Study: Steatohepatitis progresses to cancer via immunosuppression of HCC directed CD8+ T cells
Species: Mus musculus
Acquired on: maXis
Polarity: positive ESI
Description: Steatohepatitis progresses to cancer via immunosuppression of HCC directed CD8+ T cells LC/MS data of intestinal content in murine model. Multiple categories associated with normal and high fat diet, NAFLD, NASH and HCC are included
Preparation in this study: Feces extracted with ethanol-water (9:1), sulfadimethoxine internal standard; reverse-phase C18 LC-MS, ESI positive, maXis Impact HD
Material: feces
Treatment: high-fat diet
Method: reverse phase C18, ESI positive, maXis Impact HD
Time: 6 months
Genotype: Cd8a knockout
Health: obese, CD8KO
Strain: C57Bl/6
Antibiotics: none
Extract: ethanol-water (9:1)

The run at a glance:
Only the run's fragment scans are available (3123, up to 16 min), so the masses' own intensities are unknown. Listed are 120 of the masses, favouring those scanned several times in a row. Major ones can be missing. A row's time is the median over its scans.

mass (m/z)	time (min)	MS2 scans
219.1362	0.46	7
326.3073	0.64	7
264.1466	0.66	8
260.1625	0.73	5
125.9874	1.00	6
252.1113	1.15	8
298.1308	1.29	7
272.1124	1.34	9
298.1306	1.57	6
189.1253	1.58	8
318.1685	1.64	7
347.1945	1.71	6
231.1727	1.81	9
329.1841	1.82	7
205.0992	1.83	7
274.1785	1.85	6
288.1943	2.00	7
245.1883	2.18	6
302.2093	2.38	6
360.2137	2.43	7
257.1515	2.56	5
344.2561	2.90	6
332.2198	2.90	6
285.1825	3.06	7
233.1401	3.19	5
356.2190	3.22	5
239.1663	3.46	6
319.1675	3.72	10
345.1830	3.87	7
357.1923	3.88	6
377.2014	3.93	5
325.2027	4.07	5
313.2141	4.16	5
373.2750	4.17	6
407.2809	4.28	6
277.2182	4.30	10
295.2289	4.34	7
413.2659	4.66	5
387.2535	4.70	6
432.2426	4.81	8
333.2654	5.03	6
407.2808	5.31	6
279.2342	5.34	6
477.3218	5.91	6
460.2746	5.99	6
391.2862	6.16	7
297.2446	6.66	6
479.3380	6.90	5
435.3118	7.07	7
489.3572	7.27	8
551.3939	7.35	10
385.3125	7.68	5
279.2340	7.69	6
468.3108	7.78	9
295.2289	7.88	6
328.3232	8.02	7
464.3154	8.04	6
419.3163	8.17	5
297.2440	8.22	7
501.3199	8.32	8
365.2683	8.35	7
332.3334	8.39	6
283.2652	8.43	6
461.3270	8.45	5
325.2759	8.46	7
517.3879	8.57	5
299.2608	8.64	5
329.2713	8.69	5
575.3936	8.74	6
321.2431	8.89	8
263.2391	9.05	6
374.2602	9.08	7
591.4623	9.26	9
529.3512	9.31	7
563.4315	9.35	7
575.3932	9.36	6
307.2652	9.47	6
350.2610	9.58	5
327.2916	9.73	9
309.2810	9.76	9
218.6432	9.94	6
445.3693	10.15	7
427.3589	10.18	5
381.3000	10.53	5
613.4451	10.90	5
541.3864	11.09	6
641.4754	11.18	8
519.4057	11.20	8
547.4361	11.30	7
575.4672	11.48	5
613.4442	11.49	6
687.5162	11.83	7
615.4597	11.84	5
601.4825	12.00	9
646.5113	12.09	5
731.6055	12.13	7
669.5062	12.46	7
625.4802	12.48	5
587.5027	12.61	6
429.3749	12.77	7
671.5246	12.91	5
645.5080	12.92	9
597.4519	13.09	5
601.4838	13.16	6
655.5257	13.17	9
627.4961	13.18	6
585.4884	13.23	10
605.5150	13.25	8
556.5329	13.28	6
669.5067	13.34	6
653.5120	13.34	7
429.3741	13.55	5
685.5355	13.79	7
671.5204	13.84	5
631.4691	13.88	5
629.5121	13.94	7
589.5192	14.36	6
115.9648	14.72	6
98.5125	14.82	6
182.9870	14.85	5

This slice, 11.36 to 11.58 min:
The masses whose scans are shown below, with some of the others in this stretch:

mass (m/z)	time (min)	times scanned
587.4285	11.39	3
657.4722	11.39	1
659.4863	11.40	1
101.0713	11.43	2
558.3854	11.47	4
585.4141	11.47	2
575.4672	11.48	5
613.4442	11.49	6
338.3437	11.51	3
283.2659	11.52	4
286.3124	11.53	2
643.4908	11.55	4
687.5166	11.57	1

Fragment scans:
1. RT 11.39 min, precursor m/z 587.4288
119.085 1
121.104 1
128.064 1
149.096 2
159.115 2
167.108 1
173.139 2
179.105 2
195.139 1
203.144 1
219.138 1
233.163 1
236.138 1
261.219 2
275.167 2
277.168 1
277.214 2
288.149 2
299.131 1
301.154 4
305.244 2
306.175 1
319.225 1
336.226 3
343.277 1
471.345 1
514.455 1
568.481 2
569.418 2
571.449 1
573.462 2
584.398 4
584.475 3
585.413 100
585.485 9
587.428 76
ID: Ion C34H60NaO6+, likely [M+Na]+ of C34H60O6; structure open.

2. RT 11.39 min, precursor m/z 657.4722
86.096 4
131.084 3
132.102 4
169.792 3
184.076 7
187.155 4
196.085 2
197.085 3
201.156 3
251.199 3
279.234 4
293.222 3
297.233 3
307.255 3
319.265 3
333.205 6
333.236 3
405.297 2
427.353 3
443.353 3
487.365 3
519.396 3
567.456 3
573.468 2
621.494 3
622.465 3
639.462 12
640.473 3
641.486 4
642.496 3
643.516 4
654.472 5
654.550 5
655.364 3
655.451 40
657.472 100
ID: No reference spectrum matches. Ranked ion formulas (unconfirmed): C35H65N2O9+ 0.25. Precursor loses H2O to 639.462. Small ions: 86.096 C5H12N+.

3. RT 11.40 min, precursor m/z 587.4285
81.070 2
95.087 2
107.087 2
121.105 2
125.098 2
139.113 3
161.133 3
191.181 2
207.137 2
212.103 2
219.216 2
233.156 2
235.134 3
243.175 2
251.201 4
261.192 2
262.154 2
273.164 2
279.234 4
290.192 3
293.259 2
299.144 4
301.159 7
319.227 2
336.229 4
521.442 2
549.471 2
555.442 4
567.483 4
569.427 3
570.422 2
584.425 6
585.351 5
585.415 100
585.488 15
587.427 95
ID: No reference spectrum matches. Ranked ion formulas (unconfirmed): C36H59O6+ 0.10.

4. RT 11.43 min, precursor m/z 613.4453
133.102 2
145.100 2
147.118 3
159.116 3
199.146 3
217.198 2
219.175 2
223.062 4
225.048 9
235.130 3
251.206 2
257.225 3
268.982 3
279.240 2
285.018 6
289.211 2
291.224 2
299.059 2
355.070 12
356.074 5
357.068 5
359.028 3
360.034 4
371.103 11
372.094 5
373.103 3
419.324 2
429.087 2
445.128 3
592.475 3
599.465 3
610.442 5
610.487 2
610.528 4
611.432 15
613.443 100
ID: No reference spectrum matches. Formula: undetermined. Small ions: 147.118 C11H15+, 133.102 C10H13+.

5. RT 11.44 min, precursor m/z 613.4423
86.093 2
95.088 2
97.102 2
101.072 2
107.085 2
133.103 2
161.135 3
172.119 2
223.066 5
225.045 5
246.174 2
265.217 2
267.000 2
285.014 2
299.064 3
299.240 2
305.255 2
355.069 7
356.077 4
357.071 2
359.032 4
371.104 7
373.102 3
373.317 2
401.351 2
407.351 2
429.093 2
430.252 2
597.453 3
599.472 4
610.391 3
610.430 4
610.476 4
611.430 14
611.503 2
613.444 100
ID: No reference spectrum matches. Formula: undetermined. Small ions: 101.072 C4H9N2O+, 97.102 C7H13+.

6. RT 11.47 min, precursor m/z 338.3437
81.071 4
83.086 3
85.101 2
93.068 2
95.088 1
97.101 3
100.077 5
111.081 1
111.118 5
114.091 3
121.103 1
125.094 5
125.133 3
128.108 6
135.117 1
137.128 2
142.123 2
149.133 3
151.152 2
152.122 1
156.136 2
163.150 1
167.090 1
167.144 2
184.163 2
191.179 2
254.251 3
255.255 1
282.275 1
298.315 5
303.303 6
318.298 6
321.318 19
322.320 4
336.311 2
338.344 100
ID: A weak lead: FA 22:1 amide, C22H43NO, [M+H]+. Estimated probability 0.69.
Peak assignments: 338.344 C22H44NO+ precursor | 321.318 C22H41O+ | 298.315 C19H40NO+ | 254.251 C16H32NO+ | 167.144 C11H19O+ | 163.150 C12H19+ | 149.133 C11H17+ | 142.123 C8H16NO+ | 135.117 C10H15+ | 128.108 C7H14NO+ | 125.133 C9H17+ | 114.091 C6H12NO+ | 111.118 C8H15+ | 111.081 C7H11O+ | 100.077 C5H10NO+ | 97.101 C7H13+ | 85.101 C6H13+ | 83.086 C6H11+ | 81.071 C6H9+

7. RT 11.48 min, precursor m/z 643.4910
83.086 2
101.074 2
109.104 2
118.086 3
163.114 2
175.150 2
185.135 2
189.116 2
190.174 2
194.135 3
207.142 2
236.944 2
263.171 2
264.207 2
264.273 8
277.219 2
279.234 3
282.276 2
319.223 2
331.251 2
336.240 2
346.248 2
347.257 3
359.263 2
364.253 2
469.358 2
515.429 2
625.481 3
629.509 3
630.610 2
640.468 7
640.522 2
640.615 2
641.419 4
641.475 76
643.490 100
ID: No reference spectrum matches. Ranked ion formulas (unconfirmed): C35H67N2O8+ 0.74. The first would be C35H66N2O8 as [M+H]+. Under C35H67N2O8+: peaks explained: 625.481 C35H65N2O7+, 118.086 C5H12NO2+.

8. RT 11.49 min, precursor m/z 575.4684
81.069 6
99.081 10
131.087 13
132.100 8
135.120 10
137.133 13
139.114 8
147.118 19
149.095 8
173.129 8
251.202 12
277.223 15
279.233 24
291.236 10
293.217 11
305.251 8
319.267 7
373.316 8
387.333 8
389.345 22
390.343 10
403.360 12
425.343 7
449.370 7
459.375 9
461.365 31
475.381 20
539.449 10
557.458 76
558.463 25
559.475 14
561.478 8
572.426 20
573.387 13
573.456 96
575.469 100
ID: Ion formula probably C36H63O5+. Estimated probability 0.82.
Peak assignments: 575.469 C36H63O5+ precursor | 557.458 C36H61O4+ | 539.449 C36H59O3+ | 475.381 C30H51O4+ | 461.365 C29H49O4+ | 403.360 C27H47O2+ | 389.345 C26H45O2+ | 319.267 C21H35O2+ | 305.251 C20H33O2+ | 291.236 C19H31O2+ | 279.233 C18H31O2+ | 251.202 C16H27O2+ | 147.118 C11H15+ | 137.133 C10H17+ | 131.087 C10H11+ | 99.081 C6H11O+ | 81.069 C6H9+

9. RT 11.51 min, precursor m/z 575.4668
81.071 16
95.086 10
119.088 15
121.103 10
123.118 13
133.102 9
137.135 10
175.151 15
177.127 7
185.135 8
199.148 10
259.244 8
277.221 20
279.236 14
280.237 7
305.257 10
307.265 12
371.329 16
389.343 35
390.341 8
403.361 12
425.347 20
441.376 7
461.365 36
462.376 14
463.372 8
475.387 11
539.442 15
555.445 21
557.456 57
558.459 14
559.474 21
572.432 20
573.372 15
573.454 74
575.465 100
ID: Ion formula probably C36H63O5+. A better scan would help confirm this.

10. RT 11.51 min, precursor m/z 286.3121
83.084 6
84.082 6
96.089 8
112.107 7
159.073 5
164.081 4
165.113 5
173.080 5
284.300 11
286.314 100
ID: Ion formula probably C18H40NO+. A better scan would help confirm this.

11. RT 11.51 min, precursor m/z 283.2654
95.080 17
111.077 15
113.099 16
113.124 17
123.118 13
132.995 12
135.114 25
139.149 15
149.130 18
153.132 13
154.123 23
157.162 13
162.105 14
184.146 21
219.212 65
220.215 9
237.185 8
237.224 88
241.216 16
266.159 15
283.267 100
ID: Probably FA 16:1 ethyl ester, C18H34O2, as [M+H]+. Estimated probability 0.79.
Peak assignments: 283.267 C18H35O2+ precursor | 241.216 C15H29O2+ | 237.224 C16H29O+ | 219.212 C16H27+ | 139.149 C10H19+ | 123.118 C9H15+

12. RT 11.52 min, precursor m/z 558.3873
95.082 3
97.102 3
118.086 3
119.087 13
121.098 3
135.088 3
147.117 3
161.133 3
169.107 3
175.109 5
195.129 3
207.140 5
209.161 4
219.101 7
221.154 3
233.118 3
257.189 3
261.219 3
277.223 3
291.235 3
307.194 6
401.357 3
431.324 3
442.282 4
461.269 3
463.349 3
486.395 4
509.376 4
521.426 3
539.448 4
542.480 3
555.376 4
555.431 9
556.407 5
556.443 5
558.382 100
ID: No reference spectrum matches. Formula: undetermined. Small ions: 119.087 C9H11+, 118.086 C5H12NO2+, 97.102 C7H13+.

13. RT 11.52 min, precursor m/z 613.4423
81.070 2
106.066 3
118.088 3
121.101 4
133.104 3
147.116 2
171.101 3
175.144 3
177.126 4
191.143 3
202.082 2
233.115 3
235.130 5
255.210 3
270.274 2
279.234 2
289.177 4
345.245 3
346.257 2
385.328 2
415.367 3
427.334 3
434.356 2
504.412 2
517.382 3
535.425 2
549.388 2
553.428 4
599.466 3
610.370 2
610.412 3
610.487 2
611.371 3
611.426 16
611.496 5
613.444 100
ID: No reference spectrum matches. Formula: undetermined. Small ions: 118.088 C5H12NO2+, 106.066 C7H8N+.

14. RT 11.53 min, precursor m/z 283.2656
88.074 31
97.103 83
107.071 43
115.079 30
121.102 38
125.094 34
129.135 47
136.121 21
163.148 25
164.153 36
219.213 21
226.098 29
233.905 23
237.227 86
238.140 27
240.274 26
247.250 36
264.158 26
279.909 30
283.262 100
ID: Ion formula probably C18H35O2+. A better scan would help confirm this. Much of the strong signal is not assigned to this ion.

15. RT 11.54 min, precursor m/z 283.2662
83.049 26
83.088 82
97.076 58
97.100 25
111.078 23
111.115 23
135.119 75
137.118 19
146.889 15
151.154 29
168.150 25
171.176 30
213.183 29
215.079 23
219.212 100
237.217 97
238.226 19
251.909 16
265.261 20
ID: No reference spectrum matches. Formula: undetermined.

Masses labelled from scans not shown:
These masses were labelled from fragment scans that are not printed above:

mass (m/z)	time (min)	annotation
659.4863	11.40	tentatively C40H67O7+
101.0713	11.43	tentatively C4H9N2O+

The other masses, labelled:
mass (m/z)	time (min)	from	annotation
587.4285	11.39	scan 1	probably C34H60O6 [M+Na]+
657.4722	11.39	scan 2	not assigned
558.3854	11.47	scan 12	not assigned
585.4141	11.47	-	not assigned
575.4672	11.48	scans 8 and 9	tentatively C36H63O5+
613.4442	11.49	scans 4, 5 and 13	not assigned
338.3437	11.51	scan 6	tentatively FA 22:1 amide, C22H43NO [M+H]+, usually a lab contaminant
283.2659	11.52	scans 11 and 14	likely FA 16:1 ethyl ester, C18H34O2 [M+H]+
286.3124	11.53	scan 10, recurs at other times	tentatively C18H40NO+ (perhaps background, or a peak's tail)
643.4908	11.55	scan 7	not assigned
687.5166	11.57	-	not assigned